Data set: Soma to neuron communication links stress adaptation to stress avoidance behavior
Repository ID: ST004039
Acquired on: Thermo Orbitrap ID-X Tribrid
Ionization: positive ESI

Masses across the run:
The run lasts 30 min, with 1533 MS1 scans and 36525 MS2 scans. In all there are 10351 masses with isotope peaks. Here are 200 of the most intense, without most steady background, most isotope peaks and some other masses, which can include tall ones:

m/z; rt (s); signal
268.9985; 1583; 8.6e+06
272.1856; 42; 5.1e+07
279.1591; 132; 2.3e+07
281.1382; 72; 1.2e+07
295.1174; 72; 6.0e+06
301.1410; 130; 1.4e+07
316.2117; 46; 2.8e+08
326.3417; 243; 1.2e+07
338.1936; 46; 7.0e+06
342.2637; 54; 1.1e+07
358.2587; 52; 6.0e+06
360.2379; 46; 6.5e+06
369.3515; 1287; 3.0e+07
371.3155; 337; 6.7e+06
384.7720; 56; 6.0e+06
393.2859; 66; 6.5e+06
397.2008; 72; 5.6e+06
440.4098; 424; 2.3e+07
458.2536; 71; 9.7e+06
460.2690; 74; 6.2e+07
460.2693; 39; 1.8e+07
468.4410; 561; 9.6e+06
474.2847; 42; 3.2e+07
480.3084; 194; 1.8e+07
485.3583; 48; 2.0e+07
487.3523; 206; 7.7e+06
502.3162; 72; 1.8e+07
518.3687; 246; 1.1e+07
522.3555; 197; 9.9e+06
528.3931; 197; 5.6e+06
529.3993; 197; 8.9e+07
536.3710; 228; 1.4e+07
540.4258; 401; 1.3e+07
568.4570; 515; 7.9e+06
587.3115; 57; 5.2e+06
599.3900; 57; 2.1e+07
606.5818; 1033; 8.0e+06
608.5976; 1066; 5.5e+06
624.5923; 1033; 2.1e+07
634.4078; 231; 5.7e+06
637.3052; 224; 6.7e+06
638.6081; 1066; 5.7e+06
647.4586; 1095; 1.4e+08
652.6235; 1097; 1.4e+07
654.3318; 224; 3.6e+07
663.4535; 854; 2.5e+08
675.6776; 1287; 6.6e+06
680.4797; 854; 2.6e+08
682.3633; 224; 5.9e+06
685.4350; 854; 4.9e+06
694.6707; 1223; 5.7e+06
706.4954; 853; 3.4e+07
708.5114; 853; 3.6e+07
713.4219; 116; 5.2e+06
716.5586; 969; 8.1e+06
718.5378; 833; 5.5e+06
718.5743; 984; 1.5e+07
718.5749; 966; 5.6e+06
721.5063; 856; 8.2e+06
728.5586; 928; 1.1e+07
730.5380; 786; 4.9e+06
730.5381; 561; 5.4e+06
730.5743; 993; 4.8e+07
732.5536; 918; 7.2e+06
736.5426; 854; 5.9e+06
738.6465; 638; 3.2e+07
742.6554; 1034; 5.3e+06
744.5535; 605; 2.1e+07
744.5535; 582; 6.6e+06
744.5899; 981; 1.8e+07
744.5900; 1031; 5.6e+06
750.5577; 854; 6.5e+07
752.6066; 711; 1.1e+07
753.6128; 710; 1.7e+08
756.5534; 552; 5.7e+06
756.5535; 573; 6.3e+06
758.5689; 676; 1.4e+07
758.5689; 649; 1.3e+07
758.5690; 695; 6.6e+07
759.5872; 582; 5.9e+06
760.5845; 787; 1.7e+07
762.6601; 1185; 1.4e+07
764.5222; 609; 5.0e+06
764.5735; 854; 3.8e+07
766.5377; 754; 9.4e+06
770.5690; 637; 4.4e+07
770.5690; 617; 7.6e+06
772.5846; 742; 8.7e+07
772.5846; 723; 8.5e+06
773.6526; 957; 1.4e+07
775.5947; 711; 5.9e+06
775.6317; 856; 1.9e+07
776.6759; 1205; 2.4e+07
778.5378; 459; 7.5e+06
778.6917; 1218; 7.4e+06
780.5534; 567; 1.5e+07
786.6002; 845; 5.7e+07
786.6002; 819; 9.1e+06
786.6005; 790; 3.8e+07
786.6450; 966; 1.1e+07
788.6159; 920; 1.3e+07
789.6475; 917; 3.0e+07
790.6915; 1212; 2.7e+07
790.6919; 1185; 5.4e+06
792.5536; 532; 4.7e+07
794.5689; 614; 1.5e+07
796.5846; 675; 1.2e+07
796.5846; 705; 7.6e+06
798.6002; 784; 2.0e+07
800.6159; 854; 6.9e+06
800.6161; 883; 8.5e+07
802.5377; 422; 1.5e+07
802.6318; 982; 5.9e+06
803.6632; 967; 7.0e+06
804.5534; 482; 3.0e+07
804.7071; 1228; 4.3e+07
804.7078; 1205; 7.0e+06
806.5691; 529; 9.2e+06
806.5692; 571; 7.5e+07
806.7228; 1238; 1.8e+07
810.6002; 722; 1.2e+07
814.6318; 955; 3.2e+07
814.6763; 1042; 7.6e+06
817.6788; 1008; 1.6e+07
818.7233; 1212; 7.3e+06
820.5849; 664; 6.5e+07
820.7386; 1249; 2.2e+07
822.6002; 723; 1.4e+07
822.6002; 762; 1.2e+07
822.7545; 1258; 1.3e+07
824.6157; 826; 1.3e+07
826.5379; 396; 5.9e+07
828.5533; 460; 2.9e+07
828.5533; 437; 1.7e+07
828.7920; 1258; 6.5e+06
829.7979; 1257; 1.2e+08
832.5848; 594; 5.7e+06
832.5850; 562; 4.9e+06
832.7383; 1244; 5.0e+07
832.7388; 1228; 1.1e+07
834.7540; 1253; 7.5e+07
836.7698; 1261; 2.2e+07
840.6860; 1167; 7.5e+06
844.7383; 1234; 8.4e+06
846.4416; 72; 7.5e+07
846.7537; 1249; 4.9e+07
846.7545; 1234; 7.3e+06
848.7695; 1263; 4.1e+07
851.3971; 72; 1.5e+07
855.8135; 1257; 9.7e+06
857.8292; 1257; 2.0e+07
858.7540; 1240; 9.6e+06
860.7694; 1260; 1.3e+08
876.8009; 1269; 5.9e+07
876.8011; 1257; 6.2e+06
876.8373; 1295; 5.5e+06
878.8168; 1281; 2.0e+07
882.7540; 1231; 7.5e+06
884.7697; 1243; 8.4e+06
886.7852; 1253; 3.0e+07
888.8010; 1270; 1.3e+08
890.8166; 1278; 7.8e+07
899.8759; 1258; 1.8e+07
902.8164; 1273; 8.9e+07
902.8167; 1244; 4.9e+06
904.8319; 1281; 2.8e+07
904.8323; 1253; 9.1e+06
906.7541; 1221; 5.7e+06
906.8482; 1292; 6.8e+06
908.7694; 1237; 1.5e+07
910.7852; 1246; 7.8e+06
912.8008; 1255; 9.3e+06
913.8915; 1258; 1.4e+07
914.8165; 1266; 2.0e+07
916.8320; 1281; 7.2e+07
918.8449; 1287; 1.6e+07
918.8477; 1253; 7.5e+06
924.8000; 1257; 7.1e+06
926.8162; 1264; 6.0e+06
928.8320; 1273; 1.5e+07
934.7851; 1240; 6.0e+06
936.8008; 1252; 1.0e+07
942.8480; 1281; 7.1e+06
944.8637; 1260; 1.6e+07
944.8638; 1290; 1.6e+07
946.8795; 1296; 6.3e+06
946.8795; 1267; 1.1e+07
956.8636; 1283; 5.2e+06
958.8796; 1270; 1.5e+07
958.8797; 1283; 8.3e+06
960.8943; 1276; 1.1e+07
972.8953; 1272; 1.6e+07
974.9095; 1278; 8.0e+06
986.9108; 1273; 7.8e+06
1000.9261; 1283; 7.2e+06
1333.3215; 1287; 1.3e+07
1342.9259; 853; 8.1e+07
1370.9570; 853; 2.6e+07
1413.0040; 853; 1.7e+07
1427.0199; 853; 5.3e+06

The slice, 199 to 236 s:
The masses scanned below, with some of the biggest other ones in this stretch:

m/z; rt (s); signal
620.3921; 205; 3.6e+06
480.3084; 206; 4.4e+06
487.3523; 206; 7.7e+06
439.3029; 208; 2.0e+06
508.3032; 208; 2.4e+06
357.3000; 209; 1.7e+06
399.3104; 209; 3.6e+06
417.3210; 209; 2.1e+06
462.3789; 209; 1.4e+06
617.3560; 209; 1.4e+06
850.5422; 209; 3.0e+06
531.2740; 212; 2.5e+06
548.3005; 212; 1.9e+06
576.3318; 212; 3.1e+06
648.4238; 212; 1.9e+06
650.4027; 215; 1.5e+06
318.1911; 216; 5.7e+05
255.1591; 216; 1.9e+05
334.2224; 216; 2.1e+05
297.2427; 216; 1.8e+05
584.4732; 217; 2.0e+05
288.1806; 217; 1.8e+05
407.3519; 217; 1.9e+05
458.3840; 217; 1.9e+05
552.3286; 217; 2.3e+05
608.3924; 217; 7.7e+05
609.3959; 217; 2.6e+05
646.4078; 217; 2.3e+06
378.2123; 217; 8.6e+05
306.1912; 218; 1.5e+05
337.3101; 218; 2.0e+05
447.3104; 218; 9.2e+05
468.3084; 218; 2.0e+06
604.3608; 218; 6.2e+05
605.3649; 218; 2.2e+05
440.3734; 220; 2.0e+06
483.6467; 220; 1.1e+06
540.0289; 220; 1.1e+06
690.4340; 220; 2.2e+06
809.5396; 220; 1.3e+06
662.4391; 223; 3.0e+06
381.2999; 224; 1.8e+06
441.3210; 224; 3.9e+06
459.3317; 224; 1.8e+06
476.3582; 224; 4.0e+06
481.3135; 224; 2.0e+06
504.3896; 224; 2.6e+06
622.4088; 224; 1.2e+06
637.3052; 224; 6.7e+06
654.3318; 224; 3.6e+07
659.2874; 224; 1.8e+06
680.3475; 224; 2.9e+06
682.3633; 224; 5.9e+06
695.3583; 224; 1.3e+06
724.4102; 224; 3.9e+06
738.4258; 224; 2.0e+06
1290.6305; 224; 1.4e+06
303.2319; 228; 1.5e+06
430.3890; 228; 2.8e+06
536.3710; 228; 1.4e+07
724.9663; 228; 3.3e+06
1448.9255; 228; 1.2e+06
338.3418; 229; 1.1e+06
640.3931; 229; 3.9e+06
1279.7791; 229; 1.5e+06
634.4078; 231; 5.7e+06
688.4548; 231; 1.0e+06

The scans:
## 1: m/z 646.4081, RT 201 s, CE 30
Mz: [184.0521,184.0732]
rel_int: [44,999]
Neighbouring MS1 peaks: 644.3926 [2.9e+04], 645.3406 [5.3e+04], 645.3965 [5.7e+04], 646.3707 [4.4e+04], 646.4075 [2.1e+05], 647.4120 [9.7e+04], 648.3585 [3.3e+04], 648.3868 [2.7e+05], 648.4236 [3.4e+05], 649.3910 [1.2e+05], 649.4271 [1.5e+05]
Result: Best ion formula, uncertain: C33H61NO9P+.
Peak formulas, by exact mass: 184.0732: C5H15NO4P+

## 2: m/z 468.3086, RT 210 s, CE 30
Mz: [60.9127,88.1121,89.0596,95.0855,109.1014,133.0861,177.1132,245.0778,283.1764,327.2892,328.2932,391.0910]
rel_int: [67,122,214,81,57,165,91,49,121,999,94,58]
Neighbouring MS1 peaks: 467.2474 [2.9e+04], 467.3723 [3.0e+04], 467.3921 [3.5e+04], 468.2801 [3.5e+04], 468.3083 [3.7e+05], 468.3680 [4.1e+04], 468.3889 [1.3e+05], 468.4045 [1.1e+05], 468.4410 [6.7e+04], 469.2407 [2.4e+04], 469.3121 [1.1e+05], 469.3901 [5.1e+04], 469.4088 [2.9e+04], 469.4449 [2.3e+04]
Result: The ion is C22H47NO7P+. (p = 0.99). Likely class: Glycerophospholipids.
Peak formulas, by exact mass: 327.2892: C20H39O3+ (loss of C2H8NO4P); 245.0778: C7H18O7P+; 133.0861: C6H13O3+; 109.1014: C8H13+; 95.0855: C7H11+; 89.0596: C4H9O2+; 88.1121: C5H14N+

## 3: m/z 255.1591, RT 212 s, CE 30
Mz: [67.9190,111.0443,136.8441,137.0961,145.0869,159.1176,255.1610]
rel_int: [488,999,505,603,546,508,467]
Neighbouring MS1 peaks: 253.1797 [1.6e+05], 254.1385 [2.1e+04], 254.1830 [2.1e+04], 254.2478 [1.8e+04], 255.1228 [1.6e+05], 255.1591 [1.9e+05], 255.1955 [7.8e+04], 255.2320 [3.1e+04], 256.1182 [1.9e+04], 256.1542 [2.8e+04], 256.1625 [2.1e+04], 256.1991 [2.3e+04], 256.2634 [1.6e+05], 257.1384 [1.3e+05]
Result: Best ion formula, uncertain: C14H23O4+. This scan alone may not settle the call. The spectrum may be mixed.

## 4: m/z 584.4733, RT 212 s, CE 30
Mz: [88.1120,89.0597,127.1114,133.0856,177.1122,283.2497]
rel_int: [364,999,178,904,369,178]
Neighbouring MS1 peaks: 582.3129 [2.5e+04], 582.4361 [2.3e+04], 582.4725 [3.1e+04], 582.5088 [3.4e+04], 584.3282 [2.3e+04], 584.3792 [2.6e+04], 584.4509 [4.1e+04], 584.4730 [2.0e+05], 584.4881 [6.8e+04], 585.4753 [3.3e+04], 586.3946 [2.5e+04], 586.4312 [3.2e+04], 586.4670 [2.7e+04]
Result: The ion is C30H66NO9+. (p = 0.97). Likely class: Organooxygen compounds.
Peak formulas, by exact mass: 177.1122: C8H17O4+; 133.0856: C6H13O3+; 127.1114: C8H15O+; 89.0597: C4H9O2+

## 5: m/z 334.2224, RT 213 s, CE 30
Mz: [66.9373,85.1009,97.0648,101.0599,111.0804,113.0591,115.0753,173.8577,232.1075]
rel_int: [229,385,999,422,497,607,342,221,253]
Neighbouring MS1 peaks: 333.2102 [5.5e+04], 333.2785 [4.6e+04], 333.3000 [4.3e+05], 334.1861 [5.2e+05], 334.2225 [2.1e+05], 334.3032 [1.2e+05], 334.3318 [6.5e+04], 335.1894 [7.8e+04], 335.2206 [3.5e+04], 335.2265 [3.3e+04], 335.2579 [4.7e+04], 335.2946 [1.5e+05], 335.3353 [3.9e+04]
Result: The ion is C16H32NO6+. (p = 0.92).
Peak formulas, by exact mass: 115.0753: C6H11O2+; 113.0591: C6H9O2+; 111.0804: C7H11O+; 101.0599: C5H9O2+; 97.0648: C6H9O+; 85.1009: C6H13+

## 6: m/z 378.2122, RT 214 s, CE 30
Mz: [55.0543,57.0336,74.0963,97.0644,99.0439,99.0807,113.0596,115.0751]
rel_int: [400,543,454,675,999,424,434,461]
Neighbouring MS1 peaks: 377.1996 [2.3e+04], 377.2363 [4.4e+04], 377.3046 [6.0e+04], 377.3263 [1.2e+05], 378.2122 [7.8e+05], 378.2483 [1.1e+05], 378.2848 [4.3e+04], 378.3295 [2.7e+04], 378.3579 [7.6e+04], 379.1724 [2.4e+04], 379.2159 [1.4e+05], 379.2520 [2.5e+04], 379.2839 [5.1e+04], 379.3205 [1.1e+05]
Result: The ion is C17H32NO8+. (p = 0.98).
Peak formulas, by exact mass: 115.0751: C6H11O2+; 113.0596: C6H9O2+; 99.0807: C6H11O+; 99.0439: C5H7O2+; 97.0644: C6H9O+; 57.0336: C3H5O+; 55.0543: C4H7+

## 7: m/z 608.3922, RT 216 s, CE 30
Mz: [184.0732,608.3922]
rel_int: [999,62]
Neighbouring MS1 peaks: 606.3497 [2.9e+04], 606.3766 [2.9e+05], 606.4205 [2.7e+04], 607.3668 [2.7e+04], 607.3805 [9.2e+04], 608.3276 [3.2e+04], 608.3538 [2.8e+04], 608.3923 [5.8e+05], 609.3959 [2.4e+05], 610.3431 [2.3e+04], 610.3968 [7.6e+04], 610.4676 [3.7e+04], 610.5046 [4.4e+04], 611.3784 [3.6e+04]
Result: Best ion formula, uncertain: C30H59NO9P+. (p = 0.83). Likely class: Glycerophospholipids.
Peak formulas, by exact mass: 608.3922: precursor; 184.0732: C5H15NO4P+

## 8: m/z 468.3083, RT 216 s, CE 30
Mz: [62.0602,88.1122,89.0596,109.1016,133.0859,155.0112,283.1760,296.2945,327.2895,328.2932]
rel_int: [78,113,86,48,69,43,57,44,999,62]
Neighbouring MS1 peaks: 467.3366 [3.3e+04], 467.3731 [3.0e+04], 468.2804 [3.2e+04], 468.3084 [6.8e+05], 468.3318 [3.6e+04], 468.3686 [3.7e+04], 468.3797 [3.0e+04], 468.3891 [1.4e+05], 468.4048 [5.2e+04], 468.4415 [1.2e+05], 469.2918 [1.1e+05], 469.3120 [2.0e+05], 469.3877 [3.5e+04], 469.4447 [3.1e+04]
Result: lysophosphatidylethanolamine; LPE 17:0; C22H46NO7P; [M+H]+. The spectrum gives chain length, not branching or attachment site.
Peak formulas, by exact mass: 327.2895: C20H39O3+ (loss of C2H8NO4P); 296.2945: C19H38NO+ (loss of C3H9O6P); 155.0112: C3H8O5P+; 133.0859: C6H13O3+; 109.1016: C8H13+; 89.0596: C4H9O2+; 88.1122: C5H14N+; 62.0602: C2H8NO+

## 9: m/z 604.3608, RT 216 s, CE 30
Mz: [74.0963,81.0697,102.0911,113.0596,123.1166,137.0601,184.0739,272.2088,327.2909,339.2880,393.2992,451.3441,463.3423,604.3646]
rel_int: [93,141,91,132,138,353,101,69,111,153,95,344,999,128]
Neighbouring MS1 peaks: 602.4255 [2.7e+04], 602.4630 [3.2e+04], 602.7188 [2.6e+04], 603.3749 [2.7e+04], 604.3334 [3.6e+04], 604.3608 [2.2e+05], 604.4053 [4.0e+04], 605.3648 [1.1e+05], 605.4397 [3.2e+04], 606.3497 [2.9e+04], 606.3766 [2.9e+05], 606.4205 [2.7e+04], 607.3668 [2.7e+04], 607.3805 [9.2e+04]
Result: Best ion formula, uncertain: C30H55NO9P+. (p = 0.58).
Peak formulas, by exact mass: 604.3646: precursor; 463.3423: C28H47O5+ (loss of C2H8NO4P); 393.2992: C24H41O4+; 339.2880: C21H39O3+; 327.2909: C23H37N+•; 184.0739: C5H15NO4P+; 137.0601: C8H9O2+; 123.1166: C9H15+; 113.0596: C6H9O2+; 102.0911: C5H12NO+; 81.0697: C6H9+; 74.0963: C4H12N+

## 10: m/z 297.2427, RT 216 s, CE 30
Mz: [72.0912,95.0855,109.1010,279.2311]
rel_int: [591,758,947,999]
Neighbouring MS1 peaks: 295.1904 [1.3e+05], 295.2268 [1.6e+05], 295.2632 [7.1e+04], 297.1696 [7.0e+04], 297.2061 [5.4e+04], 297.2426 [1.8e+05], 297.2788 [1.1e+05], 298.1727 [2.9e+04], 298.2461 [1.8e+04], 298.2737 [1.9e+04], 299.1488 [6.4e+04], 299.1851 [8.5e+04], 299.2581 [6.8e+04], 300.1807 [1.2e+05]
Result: C18H33O3+; most likely C18H32O3 as [M+H]+. No structure assigned. (p = 0.73) The spectrum may be mixed.
Peak formulas, by exact mass: 279.2311: C18H31O2+ (loss of H2O); 109.1010: C8H13+ (loss of C10H20O3); 95.0855: C7H11+

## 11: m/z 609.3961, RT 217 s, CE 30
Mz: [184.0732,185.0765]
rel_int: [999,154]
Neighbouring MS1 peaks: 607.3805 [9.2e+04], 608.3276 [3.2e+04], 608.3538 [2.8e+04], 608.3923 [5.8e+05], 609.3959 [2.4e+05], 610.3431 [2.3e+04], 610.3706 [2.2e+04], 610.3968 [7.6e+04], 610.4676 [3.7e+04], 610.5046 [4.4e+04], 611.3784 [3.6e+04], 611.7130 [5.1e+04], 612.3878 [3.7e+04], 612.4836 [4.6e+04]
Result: The ion is C30H59NO9P+. (p = 0.94) Likely class: Glycerophospholipids. What was isolated is the M+1 isotope of that ion.

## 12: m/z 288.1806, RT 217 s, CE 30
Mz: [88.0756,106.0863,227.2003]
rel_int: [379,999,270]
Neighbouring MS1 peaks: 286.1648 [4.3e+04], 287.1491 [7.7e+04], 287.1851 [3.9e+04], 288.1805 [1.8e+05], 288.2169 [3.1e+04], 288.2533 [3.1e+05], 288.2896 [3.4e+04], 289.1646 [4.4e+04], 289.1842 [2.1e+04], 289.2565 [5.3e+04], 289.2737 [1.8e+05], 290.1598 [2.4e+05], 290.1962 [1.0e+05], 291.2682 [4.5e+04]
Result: Best ion formula, uncertain: C14H26NO5+. Another ion of the same compound would help confirm this. (p = 0.57) The spectrum may be mixed.
Peak formulas, by exact mass: 106.0863: C4H12NO2+ (loss of C10H14O3); 88.0756: C4H10NO+

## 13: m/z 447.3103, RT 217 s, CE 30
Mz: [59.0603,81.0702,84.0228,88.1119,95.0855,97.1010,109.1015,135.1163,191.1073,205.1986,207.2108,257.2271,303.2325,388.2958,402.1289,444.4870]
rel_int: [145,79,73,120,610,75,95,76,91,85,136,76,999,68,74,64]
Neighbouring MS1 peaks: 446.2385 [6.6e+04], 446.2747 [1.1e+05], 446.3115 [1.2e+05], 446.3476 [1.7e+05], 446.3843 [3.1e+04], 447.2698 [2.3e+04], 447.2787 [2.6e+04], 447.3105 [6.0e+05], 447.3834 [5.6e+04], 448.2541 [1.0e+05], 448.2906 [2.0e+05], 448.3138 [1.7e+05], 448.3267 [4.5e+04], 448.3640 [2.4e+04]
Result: Best ion formula, uncertain: C27H43O5+.

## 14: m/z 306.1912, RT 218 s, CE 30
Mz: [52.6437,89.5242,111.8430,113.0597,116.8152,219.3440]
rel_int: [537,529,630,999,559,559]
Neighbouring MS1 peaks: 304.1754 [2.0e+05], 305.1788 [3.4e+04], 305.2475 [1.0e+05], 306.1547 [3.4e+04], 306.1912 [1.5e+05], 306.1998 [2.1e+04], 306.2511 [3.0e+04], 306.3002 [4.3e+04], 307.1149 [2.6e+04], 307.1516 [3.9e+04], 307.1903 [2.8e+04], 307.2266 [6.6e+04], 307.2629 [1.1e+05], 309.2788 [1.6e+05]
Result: The ion is C14H28NO6+. This scan alone may not settle the call. Much of the strong signal is not assigned to this ion.

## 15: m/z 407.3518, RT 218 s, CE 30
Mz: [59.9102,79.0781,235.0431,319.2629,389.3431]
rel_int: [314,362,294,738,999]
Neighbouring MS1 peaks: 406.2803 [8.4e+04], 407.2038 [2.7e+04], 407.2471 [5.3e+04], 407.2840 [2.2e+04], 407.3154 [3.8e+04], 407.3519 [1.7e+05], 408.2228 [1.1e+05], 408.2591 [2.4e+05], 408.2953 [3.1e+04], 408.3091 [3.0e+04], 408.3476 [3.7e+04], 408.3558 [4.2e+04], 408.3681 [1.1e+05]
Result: Best ion formula, uncertain: C26H47O3+. This scan alone may not settle the call.

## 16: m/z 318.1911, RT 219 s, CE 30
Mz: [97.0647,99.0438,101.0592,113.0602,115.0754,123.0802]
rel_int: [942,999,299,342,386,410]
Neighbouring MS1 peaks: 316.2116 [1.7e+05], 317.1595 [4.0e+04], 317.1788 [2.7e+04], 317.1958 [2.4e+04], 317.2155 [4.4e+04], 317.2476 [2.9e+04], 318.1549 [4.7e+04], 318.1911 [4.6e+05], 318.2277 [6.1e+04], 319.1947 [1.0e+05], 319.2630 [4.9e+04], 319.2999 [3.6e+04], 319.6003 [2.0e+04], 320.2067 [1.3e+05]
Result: Best ion formula, uncertain: C15H28NO6+. (p = 0.87).
Peak formulas, by exact mass: 123.0802: C8H11O+ (loss of C7H17NO5); 115.0754: C6H11O2+; 113.0602: C6H9O2+; 101.0592: C5H9O2+; 99.0438: C5H7O2+; 97.0647: C6H9O+

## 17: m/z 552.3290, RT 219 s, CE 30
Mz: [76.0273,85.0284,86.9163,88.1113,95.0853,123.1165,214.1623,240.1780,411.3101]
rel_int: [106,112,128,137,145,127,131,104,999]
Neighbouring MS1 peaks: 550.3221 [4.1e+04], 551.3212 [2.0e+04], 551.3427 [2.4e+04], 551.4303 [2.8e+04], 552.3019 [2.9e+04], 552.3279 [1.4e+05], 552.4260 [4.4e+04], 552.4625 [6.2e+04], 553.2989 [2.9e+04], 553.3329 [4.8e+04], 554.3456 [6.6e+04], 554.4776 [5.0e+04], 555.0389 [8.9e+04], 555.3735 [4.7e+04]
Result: Mass differences fit C2H8NO4P to 411.3101. Small ions: 123.1165 C9H15+, 95.0853 C7H11+, 85.0284 C4H5O2+.

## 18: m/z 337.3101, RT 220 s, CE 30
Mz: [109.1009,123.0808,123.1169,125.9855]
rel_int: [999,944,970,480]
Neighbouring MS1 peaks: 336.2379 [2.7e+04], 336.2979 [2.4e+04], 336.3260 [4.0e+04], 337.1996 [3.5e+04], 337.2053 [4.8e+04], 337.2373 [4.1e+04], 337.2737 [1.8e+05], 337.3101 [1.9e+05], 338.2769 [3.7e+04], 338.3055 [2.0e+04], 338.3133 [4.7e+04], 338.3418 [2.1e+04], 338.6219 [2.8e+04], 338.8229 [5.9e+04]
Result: The ion is C22H41O2+. (p = 0.98).
Peak formulas, by exact mass: 123.1169: C9H15+; 123.0808: C8H11O+; 109.1009: C8H13+

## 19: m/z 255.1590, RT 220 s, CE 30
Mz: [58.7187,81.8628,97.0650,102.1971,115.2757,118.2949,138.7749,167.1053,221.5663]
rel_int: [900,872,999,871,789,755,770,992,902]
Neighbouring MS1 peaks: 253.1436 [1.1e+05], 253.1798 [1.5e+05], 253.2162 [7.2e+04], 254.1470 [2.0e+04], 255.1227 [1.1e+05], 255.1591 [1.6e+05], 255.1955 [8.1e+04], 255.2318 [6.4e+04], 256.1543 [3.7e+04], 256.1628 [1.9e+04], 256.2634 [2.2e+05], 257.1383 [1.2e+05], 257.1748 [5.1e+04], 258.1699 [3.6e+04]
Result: Best ion formula, uncertain: C14H23O4+. This scan alone may not settle the call. Much of the strong signal is not assigned to this ion. The spectrum may be mixed.

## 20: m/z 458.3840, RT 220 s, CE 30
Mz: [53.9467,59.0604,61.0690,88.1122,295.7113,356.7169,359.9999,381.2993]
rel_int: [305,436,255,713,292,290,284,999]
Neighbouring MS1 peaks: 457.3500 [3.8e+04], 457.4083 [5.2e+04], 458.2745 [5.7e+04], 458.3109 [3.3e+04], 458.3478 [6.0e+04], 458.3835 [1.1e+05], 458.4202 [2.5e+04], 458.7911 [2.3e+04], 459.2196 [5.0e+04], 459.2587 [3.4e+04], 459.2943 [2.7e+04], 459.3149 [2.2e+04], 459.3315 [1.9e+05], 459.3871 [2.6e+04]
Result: Best ion formula, uncertain: C26H52NO5+. Another ion of the same compound would help confirm this. The spectrum may be mixed.

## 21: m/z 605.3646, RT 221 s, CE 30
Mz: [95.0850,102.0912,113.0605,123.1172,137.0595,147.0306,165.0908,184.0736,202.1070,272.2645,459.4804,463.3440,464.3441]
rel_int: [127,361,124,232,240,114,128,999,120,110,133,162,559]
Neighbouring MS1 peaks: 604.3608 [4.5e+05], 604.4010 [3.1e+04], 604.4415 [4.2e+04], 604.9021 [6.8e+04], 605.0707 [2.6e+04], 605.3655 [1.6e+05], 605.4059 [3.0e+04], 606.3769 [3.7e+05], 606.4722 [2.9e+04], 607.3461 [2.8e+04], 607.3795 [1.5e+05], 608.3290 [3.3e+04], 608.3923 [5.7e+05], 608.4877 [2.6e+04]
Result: Mass differences fit C2H8NO4P to 464.3441. Small ions: 165.0908 C10H13O2+, 137.0595 C8H9O2+, 102.0912 C5H12NO+, 95.0850 C7H11+.

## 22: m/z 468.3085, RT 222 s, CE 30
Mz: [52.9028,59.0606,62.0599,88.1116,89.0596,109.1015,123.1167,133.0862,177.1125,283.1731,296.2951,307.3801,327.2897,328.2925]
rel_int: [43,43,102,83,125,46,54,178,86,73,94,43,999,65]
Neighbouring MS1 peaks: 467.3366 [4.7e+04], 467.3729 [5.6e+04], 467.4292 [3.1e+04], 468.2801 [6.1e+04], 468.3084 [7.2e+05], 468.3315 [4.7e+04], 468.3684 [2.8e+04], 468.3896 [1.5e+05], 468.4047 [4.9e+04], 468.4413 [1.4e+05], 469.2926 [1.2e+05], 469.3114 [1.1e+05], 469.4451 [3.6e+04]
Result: lysophosphatidylethanolamine; LPE 17:0; C22H46NO7P; [M+H]+. Branching and the place of the chain on the backbone are not determined.
Peak formulas, by exact mass: 327.2897: C20H39O3+ (loss of C2H8NO4P); 296.2951: C19H38NO+ (loss of C3H9O6P); 177.1125: C8H17O4+; 133.0862: C6H13O3+; 123.1167: C9H15+; 109.1015: C8H13+; 89.0596: C4H9O2+; 88.1116: C5H14N+; 62.0599: C2H8NO+

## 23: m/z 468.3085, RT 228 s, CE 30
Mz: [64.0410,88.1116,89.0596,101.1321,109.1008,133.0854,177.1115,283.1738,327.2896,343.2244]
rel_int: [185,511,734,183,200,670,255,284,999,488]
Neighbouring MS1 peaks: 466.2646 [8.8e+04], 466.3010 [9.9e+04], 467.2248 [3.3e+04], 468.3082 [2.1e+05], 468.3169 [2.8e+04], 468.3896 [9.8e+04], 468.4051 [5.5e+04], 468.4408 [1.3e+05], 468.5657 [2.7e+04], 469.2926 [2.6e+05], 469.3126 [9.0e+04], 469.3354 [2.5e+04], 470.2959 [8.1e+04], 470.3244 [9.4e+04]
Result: The ion is C22H47NO7P+. (p = 0.97). Likely class: Glycerophospholipids.
Peak formulas, by exact mass: 343.2244: C15H36O6P+ (loss of C7H11NO); 327.2896: C20H39O3+ (loss of C2H8NO4P); 177.1115: C8H17O4+; 133.0854: C6H13O3+; 109.1008: C8H13+; 101.1321: C7H17+; 89.0596: C4H9O2+; 88.1116: C5H14N+

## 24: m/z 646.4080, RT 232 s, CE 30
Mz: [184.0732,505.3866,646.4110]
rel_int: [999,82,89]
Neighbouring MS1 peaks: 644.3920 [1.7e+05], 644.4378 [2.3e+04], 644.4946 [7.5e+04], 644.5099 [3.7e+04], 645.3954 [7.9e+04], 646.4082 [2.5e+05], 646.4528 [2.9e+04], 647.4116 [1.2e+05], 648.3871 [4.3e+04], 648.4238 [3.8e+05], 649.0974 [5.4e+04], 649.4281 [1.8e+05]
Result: Best ion formula, uncertain: C33H61NO9P+. This scan alone may not settle the call. (p = 0.71).
Peak formulas, by exact mass: 646.4110: precursor; 505.3866: C31H53O5+ (loss of C2H8NO4P); 184.0732: C5H15NO4P+

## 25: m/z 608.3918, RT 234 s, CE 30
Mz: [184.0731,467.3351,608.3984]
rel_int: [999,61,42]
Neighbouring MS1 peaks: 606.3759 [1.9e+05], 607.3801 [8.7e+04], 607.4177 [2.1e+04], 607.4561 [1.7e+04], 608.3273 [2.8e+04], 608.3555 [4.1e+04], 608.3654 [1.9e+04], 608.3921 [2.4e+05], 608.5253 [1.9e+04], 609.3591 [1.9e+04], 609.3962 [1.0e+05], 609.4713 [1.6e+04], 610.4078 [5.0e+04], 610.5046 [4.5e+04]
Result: Best ion formula, uncertain: C30H59NO9P+. (p = 0.72).
Peak formulas, by exact mass: 608.3984: precursor; 467.3351: C27H47O6+; 184.0731: C5H15NO4P+

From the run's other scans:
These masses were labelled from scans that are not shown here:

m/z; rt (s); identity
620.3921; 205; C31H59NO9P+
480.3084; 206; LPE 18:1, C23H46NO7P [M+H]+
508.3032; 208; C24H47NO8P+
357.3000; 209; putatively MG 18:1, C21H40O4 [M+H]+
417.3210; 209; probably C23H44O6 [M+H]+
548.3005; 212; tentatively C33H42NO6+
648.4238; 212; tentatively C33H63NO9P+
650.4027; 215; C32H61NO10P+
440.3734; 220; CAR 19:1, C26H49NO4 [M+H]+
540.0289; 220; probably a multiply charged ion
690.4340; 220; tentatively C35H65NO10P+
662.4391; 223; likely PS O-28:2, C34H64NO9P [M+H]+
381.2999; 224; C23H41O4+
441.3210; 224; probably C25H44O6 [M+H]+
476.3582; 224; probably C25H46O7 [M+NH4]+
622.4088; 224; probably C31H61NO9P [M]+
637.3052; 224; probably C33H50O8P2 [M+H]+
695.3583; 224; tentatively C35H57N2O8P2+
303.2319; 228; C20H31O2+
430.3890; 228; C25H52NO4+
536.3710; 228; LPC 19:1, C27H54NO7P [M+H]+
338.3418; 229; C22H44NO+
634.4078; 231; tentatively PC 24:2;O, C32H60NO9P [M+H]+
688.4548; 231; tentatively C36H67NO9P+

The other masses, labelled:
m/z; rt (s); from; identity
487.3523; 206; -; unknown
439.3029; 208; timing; probably [M+Na]+ of the molecule that gives 417.3210 (C23H44O6)
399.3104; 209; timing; probably [M+H-H2O]+ of the molecule that gives 417.3210 (C23H44O6)
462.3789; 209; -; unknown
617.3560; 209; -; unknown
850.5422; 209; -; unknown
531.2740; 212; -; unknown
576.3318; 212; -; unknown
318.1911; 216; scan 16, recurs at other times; tentatively C15H28NO6+ (perhaps background, or a peak's tail)
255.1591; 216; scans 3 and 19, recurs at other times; tentatively C14H23O4+ (the spectrum may be mixed) (perhaps background, or a peak's tail)
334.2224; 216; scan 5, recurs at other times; C16H32NO6+ (perhaps background, or a peak's tail)
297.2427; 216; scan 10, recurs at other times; probably C18H32O3 [M+H]+ (the spectrum may be mixed) (perhaps background, or a peak's tail)
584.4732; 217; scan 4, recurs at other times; C30H66NO9+ (perhaps background, or a peak's tail)
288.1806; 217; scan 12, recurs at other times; tentatively C14H26NO5+ (the spectrum may be mixed) (perhaps background, or a peak's tail)
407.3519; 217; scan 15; tentatively C26H47O3+
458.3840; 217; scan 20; tentatively C26H52NO5+ (the spectrum may be mixed)
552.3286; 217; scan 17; unknown
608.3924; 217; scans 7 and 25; tentatively C30H59NO9P+
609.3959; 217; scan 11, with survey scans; probably an isotope peak of 608.3924
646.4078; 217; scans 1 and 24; tentatively C33H61NO9P+
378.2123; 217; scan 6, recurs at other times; C17H32NO8+ (perhaps background, or a peak's tail)
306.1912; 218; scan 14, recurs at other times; probably C14H28NO6+ (the spectrum may be mixed) (perhaps background, or a peak's tail)
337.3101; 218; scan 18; C22H41O2+
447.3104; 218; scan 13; tentatively C27H43O5+
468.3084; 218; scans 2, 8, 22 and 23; LPE 17:0, C22H46NO7P [M+H]+
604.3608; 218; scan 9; tentatively C30H55NO9P+
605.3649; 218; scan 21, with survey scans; probably an isotope peak of 604.3608
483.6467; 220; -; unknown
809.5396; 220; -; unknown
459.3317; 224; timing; probably [M+H]+ of the molecule that gives 476.3582 (C25H46O7)
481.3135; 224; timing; probably [M+Na]+ of the molecule that gives 476.3582 (C25H46O7)
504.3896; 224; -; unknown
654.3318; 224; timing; probably [M+NH4]+ of the molecule that gives 637.3052 (C33H50O8P2)
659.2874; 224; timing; probably [M+Na]+ of the molecule that gives 637.3052 (C33H50O8P2)
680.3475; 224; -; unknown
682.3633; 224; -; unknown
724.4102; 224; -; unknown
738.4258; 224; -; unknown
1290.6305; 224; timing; probably [2M+NH4]+ of the molecule that gives 637.3052 (C33H50O8P2)
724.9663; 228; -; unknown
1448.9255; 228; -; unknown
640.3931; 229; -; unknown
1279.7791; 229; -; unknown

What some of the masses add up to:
- At 209 s, 3 masses probably come from one molecule, C23H44O6: 417.3210 [M+H]+, 439.3029 [M+Na]+ and 399.3104 [M+H-H2O]+.
- At 224 s, 4 masses probably come from one molecule, C33H50O8P2: 637.3052 [M+H]+, 659.2874 [M+Na]+, 654.3318 [M+NH4]+ and 1290.6305 [2M+NH4]+.
- At 224 s, 3 masses probably come from one molecule, C25H46O7: 476.3582 [M+NH4]+, 459.3317 [M+H]+ and 481.3135 [M+Na]+.